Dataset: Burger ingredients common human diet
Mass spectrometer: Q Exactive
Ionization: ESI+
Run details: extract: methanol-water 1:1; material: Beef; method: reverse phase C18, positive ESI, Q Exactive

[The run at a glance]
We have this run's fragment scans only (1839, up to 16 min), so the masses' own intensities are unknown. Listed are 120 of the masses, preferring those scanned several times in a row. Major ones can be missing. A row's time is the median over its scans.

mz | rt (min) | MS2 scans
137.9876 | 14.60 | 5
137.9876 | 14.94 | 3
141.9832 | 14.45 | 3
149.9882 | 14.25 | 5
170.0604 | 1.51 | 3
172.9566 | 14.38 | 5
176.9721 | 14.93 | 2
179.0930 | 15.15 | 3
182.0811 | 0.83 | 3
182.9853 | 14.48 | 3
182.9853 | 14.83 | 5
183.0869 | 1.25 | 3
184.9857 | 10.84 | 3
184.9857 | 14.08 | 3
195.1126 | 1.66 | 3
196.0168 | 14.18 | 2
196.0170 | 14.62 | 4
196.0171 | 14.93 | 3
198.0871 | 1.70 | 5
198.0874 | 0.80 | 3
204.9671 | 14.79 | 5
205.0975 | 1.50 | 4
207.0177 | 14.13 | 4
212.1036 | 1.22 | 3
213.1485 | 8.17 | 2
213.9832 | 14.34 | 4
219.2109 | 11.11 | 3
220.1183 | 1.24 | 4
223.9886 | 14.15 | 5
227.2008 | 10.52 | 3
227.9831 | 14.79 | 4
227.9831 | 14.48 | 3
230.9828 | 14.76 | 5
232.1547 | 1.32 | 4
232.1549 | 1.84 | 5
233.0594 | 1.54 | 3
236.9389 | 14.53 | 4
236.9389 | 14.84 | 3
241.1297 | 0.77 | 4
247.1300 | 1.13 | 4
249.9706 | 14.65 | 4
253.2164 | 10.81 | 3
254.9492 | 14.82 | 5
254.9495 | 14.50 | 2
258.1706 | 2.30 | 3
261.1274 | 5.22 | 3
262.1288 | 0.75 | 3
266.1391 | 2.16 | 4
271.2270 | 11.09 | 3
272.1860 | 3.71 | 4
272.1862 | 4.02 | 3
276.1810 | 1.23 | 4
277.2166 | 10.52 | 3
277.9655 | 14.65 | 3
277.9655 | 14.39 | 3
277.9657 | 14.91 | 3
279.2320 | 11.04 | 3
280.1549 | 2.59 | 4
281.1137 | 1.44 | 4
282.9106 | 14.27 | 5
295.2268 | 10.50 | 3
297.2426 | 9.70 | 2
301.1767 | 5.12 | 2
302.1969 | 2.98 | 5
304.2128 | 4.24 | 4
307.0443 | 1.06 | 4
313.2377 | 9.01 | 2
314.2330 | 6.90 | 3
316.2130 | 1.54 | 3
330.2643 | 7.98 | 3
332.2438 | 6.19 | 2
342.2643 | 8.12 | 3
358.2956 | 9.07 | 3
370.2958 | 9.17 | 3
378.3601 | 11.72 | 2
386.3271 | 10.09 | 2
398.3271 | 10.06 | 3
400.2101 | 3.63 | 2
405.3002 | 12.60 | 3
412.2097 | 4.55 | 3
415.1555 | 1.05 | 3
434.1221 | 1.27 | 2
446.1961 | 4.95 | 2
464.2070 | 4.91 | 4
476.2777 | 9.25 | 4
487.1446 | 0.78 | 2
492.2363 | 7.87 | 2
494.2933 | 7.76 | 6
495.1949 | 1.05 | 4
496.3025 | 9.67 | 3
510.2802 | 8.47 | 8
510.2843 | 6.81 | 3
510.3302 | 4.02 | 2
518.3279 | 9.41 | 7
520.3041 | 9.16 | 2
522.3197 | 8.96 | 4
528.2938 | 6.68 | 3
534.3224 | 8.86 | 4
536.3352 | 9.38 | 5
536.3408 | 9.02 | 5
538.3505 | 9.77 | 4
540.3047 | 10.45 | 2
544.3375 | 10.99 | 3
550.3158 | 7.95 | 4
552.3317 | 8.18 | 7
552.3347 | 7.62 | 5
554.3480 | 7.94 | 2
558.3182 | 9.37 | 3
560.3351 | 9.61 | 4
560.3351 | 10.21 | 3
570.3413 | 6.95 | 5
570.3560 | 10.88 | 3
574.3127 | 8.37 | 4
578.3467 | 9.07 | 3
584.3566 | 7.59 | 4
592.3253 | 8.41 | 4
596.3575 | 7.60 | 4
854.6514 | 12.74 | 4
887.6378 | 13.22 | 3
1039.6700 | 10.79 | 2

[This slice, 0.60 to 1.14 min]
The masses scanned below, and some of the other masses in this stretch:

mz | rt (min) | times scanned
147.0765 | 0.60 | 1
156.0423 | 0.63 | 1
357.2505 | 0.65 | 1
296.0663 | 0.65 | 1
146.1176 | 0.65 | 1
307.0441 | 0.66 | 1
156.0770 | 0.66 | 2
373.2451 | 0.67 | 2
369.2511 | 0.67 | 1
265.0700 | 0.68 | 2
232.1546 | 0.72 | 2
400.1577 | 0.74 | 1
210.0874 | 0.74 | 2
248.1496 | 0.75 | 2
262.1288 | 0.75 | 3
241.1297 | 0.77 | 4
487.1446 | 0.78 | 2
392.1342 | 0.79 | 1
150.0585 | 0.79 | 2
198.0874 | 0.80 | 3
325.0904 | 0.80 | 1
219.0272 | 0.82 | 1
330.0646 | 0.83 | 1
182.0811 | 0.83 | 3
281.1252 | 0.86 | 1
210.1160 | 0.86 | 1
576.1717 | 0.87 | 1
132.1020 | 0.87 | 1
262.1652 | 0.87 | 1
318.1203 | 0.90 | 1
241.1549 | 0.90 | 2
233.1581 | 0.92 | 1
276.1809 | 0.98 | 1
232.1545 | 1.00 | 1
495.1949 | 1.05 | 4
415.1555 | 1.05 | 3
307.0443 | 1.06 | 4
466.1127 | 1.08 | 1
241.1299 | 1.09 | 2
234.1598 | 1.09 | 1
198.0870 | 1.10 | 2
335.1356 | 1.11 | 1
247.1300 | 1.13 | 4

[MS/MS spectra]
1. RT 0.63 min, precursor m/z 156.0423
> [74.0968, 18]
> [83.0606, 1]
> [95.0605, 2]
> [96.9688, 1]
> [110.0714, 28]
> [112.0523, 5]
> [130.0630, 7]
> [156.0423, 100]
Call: Precursor loses CO2 to 112.0523. Formula: undetermined. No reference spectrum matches.

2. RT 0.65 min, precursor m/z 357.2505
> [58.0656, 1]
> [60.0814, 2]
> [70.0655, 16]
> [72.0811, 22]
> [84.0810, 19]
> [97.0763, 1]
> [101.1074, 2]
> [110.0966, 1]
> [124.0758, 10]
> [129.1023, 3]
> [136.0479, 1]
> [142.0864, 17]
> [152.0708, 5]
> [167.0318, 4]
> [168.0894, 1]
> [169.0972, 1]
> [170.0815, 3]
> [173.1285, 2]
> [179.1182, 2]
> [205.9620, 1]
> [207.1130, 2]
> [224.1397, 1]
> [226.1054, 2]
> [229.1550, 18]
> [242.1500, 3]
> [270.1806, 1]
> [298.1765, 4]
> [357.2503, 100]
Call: Precursor loses C3H9N to 298.1765. Low-mass fragments fit 173.1285 C8H17N2O2+, 170.0815 C8H12NO3+, 152.0708 C8H10NO2+, 142.0864 C7H12NO2+, 129.1023 C6H13N2O+, 124.0758 C7H10NO+, 101.1074 C5H13N2+, 84.0810 C5H10N+, 72.0811 C4H10N+, 70.0655 C4H8N+, 60.0814 C3H10N+. Often a marker: 84.0810 (lysine or pipecolate immonium), 70.0655 (proline immonium); isomers are possible. Formula candidates: C17H33N4O4+ 0.15. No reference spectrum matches.

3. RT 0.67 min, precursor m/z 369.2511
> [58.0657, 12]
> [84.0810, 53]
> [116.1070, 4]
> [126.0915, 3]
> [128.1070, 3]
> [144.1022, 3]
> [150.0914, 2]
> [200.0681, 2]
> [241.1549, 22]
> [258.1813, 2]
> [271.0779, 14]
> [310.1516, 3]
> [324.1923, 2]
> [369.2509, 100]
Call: Ion formula probably C18H33N4O4+.
Fragment ions:
  369.2509 = C18H33N4O4+ (precursor)
  324.1923 = C16H26N3O4+ loss of C2H7N
  241.1549 = C12H21N2O3+
  144.1022 = C7H14NO2+
  128.1070 = C7H14NO+
  126.0915 = C7H12NO+
  116.1070 = C6H14NO+
  84.0810 = C5H10N+
  58.0657 = C3H8N+

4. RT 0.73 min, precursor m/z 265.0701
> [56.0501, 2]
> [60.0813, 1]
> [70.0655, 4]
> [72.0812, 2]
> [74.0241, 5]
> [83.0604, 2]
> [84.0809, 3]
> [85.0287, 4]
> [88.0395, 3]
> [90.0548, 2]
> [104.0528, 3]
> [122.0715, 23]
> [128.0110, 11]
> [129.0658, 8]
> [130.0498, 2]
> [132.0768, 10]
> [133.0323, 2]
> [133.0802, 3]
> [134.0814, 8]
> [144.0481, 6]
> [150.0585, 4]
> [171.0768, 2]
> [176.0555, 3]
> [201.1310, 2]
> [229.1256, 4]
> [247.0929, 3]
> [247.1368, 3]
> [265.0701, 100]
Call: [M+K]+ of C9H14N4O3; best candidate, uncertain: Carnosine, NCCC(=O)NC(Cc1cnc[nH]1)C(=O)O. Likely class: Peptidomimetics. This ion alone may not settle the call.
Fragment ions:
  265.0701 = C9H14KN4O3+ (precursor)
  171.0768 = C7H11N2O3+ loss of C2H3KN2
  134.0814 = C5H12NO3+
  132.0768 = C4H10N3O2+
  130.0498 = C5H8NO3+
  129.0658 = C5H9N2O2+
  128.0110 = C3H7KNO2+
  122.0715 = C6H8N3+
  90.0548 = C3H8NO2+
  88.0395 = C3H6NO2+
  85.0287 = C4H5O2+
  84.0809 = C5H10N+
  83.0604 = C4H7N2+
  74.0241 = C2H4NO2+
  72.0812 = C4H10N+
  70.0655 = C4H8N+
  60.0813 = C3H10N+
  56.0501 = C3H6N+

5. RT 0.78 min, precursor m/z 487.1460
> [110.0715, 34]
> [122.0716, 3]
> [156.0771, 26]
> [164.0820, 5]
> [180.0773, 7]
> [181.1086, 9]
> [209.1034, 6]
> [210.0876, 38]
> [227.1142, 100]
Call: Low-mass fragments fit 156.0771 C6H10N3O2+, 110.0715 C5H8N3+. Often a marker: 110.0715 (histidine immonium); isomers are possible. Formula candidates: C22H23N4O9+ 0.34. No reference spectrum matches.

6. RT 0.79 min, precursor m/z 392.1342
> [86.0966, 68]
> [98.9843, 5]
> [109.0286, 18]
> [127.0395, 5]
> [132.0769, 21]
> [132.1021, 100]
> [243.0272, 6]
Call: Low-mass fragments fit 132.1021 C6H14NO2+, 109.0286 C6H5O2+, 86.0966 C5H12N+. Often a marker: 86.0966 (leucine or isoleucine immonium); isomers are possible. Formula: undetermined. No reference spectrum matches.

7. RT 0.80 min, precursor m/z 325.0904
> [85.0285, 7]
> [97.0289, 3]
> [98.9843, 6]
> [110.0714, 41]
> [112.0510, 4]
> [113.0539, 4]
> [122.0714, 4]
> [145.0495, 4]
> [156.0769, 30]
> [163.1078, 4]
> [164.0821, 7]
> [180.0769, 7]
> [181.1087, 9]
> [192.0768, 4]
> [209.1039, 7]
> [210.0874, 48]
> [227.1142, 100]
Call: Precursor loses H3PO4 to 227.1142. Low-mass fragments fit 156.0769 C6H10N3O2+, 110.0714 C5H8N3+, 85.0285 C4H5O2+. Often a marker: 110.0714 (histidine immonium); isomers are possible. Formula: undetermined. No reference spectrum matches. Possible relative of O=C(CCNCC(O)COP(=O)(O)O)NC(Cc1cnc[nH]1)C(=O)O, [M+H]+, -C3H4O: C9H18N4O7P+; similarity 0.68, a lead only.

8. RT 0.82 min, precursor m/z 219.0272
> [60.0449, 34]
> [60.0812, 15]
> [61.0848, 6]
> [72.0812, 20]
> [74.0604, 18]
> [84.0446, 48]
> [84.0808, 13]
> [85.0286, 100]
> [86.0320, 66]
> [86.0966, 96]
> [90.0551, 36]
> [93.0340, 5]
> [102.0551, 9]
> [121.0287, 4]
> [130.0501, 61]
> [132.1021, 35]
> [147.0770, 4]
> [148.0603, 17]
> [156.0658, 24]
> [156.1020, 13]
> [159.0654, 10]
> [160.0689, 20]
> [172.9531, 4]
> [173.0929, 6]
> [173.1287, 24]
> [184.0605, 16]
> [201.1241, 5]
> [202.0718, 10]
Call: Low-mass fragments fit 130.0501 C5H8NO3+, 102.0551 C4H8NO2+, 90.0551 C3H8NO2+, 85.0286 C4H5O2+, 84.0446 C4H6NO+, 74.0604 C3H8NO+, 60.0449 C2H6NO+. Often a marker: 85.0286 (the acylcarnitine marker), 84.0446 (glutamate or glutamine fragment); isomers are possible. Formula: undetermined. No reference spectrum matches.

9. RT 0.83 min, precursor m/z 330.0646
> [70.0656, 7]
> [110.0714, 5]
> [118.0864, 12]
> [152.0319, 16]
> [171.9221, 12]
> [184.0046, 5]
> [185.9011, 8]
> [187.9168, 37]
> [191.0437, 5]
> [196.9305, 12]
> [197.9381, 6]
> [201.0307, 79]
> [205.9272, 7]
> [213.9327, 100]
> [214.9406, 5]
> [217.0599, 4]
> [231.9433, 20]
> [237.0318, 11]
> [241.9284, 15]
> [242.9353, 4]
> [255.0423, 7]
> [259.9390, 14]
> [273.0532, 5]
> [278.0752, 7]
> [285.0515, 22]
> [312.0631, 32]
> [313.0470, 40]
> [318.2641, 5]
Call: Low-mass fragments fit 118.0864 C5H12NO2+, 70.0656 C4H8N+. Formula: undetermined. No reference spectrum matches.

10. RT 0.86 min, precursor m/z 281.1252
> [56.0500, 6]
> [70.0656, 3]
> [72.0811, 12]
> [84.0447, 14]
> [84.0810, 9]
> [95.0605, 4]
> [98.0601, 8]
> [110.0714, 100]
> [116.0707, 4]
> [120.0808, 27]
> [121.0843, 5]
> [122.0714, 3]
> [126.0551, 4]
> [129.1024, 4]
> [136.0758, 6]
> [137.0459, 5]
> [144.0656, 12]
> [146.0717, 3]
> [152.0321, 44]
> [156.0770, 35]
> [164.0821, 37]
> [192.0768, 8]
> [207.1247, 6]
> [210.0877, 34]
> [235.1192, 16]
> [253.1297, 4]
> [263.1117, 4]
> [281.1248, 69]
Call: [M+H-H2O]+ of C12H18N4O5; best candidate, uncertain: CC(NCCC(=O)NC(Cc1cnc[nH]1)C(=O)O)C(=O)O.
Fragment ions:
  281.1248 = C12H17N4O4+ (precursor)
  253.1297 = C11H17N4O3+ loss of CO
  235.1192 = C11H15N4O2+ loss of CH2O2
  210.0877 = C9H12N3O3+ loss of C3H5NO
  207.1247 = C10H15N4O+ loss of C2H2O3
  192.0768 = C9H10N3O2+ loss of C3H7NO2
  164.0821 = C8H10N3O+
  156.0770 = C6H10N3O2+
  144.0656 = C6H10NO3+
  137.0459 = C5H5N4O+
  136.0758 = C8H10NO+
  129.1024 = C6H13N2O+
  126.0551 = C6H8NO2+
  120.0808 = C8H10N+
  116.0707 = C5H10NO2+
  110.0714 = C5H8N3+
  98.0601 = C5H8NO+
  95.0605 = C5H7N2+
  84.0810 = C5H10N+
  84.0447 = C4H6NO+
  72.0811 = C4H10N+
  56.0500 = C3H6N+
Structure candidates for C12H18N4O5 [M+H-H2O]+, most likely first:
  CC(NCCC(=O)NC(Cc1cnc[nH]1)C(=O)O)C(=O)O 0.63
  CC(O)C(=O)NCCC(=O)NC(Cc1cnc[nH]1)C(=O)O (in silico) 0.03
  none of these 0.34

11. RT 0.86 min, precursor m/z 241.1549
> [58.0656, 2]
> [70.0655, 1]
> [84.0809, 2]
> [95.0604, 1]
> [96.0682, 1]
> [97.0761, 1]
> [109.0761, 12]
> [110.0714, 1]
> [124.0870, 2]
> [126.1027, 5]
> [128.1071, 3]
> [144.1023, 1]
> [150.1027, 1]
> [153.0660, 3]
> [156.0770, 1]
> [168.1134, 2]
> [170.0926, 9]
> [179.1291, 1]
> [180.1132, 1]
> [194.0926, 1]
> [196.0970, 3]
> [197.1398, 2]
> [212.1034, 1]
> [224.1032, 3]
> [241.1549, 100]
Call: Ion formula probably C12H21N2O3+. The call may need more than this one scan.

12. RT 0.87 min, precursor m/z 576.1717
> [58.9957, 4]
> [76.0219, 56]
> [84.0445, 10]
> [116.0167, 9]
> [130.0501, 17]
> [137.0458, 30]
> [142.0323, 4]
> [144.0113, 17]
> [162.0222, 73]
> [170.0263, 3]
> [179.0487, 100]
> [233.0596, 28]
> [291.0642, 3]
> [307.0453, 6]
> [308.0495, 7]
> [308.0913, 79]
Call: Low-mass fragments fit 137.0458 C5H5N4O+, 130.0501 C5H8NO3+, 84.0445 C4H6NO+. Formula: undetermined. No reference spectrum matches.

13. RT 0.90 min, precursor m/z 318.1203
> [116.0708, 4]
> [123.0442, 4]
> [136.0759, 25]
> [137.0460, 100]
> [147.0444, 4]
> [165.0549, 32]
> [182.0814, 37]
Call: Formula candidates: C14H16N5O4+ 0.82. If right, neutral C14H15N5O4, [M+H]+. If C14H16N5O4+: assigned product ions: 182.0814 C9H12NO3+, 165.0549 C9H9O3+, 137.0460 C5H5N4O+, 136.0759 C8H10NO+, 123.0442 C7H7O2+. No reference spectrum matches.

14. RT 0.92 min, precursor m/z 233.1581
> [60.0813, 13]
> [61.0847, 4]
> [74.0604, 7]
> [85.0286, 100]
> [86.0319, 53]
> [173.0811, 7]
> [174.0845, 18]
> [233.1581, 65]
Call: The ion is C11H22NO4+. What was isolated is the M+1 isotope of that ion.

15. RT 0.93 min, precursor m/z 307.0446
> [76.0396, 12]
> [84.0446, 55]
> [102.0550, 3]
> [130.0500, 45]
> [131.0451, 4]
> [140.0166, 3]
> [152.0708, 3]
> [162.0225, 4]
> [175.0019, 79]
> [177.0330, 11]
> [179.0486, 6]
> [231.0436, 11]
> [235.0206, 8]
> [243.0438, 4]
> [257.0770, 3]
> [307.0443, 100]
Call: Precursor loses C5H8O4 to 175.0019. Low-mass fragments fit 130.0500 C5H8NO3+, 84.0446 C4H6NO+, 76.0396 C2H6NO2+. Often a marker: 84.0446 (glutamate or glutamine fragment); isomers are possible. Formula: undetermined. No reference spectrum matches.

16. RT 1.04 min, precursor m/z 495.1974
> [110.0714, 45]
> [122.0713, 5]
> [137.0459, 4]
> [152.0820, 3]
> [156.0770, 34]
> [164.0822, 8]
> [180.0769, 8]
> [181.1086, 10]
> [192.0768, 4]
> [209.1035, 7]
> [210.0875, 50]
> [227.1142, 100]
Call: Low-mass fragments fit 156.0770 C6H10N3O2+, 110.0714 C5H8N3+. Often a marker: 110.0714 (histidine immonium); isomers are possible. Formula: undetermined. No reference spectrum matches.

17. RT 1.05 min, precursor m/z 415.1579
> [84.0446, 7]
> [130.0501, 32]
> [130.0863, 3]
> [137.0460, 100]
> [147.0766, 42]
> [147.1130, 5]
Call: Formula candidates: C15H23N6O8+ 0.71. If right, neutral C15H22N6O8, [M+H]+. If C15H23N6O8+: assigned product ions: 147.1130 C6H15N2O2+, 147.0766 C5H11N2O3+, 137.0460 C5H5N4O+, 130.0501 C5H8NO3+, 84.0446 C4H6NO+. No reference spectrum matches.

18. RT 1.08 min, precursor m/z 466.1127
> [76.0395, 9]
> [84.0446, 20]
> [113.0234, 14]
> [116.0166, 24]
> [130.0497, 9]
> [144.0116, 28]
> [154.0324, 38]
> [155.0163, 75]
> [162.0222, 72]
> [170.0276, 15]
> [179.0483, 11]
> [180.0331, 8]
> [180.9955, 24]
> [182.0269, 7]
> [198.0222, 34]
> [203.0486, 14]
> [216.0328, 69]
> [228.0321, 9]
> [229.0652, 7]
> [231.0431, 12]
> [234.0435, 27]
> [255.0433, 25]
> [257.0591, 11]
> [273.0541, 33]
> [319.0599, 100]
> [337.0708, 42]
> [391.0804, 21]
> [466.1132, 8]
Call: Ion C16H24N3O11S+, likely [M+H]+ of C16H23N3O11S; structure open. Likely class: Carboxylic acids and derivatives.
Fragment ions:
  466.1132 = C16H24N3O11S+ (precursor)
  391.0804 = C14H19N2O9S+ loss of C2H5NO2
  337.0708 = C11H17N2O8S+
  319.0599 = C11H15N2O7S+
  273.0541 = C10H13N2O5S+
  257.0591 = C10H13N2O4S+
  255.0433 = C10H11N2O4S+
  234.0435 = C8H12NO5S+
  229.0652 = C9H13N2O3S+
  216.0328 = C8H10NO4S+
  198.0222 = C8H8NO3S+
  182.0269 = C8H8NO2S+
  180.9955 = C8H5O3S+
  180.0331 = C5H10NO4S+
  179.0483 = C5H11N2O3S+
  170.0276 = C7H8NO2S+
  162.0222 = C5H8NO3S+
  155.0163 = C7H7O2S+
  154.0324 = C7H8NOS+
  144.0116 = C5H6NO2S+
  130.0497 = C5H8NO3+
  116.0166 = C4H6NOS+
  113.0234 = C5H5O3+
  84.0446 = C4H6NO+
  76.0395 = C2H6NO2+

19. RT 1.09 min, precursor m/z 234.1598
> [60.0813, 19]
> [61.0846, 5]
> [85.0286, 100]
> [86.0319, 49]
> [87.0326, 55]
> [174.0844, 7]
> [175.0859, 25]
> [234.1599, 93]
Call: Precursor loses C3H9N to 175.0859. Low-mass fragments fit 60.0813 C3H10N+. Formula: undetermined. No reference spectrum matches.

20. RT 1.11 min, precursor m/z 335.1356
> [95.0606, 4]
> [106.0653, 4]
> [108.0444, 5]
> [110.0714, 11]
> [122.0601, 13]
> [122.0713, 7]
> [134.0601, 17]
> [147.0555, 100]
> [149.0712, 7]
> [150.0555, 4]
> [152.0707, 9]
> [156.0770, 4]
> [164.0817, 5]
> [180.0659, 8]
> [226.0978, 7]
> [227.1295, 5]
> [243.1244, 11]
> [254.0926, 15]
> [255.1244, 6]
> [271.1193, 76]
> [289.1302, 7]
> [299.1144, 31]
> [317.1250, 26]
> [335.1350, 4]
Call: Ion C15H19N4O5+, likely [M+H]+ of C15H18N4O5; structure open. Likely class: Carboxylic acids and derivatives.
Fragment ions:
  335.1350 = C15H19N4O5+ (precursor)
  317.1250 = C15H17N4O4+ loss of H2O
  299.1144 = C15H15N4O3+ loss of 2 H2O
  289.1302 = C14H17N4O3+ loss of CH2O2
  271.1193 = C14H15N4O2+ loss of CH2O2 + H2O
  255.1244 = C14H15N4O+ loss of CH4O4
  254.0926 = C14H12N3O2+
  243.1244 = C13H15N4O+ loss of C2H4O4
  227.1295 = C13H15N4+
  226.0978 = C13H12N3O+
  180.0659 = C9H10NO3+
  164.0817 = C8H10N3O+
  156.0770 = C6H10N3O2+
  152.0707 = C8H10NO2+
  150.0555 = C8H8NO2+
  149.0712 = C8H9N2O+
  147.0555 = C8H7N2O+
  134.0601 = C8H8NO+
  122.0713 = C6H8N3+
  122.0601 = C7H8NO+
  110.0714 = C5H8N3+
  108.0444 = C6H6NO+
  106.0653 = C7H8N+
Structure candidates for C15H18N4O5 [M+H]+, most likely first:
  O=Cc1ccc(CO)n1CCC(=O)NC(Cc1cnc[nH]1)C(=O)O (in silico) 0.12
  Cc1ncc(CC(=O)NC(Cc2cnc[nH]2)C(=O)O)c(CO)c1O (in silico) 0.05
  none of these 0.83

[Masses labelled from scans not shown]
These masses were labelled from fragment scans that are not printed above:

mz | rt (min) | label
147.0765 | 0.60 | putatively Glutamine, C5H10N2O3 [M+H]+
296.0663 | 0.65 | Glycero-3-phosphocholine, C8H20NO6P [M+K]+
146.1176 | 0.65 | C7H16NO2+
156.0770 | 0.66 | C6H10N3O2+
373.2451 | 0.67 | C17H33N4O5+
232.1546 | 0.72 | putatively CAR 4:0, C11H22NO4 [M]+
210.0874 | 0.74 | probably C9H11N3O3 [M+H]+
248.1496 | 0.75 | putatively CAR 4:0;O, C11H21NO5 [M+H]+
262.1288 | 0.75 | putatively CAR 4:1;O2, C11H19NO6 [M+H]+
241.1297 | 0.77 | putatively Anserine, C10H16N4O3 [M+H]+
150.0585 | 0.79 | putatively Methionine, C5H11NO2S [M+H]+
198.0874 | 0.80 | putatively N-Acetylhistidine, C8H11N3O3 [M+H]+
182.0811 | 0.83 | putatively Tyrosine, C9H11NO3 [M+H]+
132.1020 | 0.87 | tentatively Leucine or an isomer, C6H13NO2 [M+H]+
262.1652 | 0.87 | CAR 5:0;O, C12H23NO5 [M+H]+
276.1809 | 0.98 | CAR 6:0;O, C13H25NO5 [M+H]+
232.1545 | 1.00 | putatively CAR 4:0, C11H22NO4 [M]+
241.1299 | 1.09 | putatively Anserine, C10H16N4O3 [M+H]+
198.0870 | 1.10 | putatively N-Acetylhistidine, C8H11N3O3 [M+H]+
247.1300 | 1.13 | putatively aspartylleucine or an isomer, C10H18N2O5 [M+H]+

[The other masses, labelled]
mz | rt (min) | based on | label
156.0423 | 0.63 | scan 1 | unassigned
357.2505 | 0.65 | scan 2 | unassigned
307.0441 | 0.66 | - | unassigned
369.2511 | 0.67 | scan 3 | tentatively C18H33N4O4+
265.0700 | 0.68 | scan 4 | tentatively Carnosine, C9H14N4O3 [M+K]+
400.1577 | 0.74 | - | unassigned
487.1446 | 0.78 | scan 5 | unassigned
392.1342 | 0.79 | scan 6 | unassigned
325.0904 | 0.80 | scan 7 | unassigned
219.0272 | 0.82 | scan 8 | unassigned
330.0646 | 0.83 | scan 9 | unassigned
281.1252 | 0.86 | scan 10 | tentatively CC(NCCC(=O)NC(Cc1cnc[nH]1)C(=O)O)C(=O)O, C12H18N4O5 [M+H-H2O]+
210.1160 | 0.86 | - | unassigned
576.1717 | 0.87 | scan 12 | unassigned
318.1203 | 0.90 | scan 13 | unassigned
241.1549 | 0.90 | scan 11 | tentatively C12H21N2O3+
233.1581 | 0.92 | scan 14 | perhaps an isotope peak of C11H22NO4+
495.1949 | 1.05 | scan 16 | unassigned
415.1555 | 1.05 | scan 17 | unassigned
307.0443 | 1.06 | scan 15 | unassigned
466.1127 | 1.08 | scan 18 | probably C16H23N3O11S [M+H]+
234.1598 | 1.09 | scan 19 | unassigned
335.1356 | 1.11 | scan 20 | probably C15H18N4O5 [M+H]+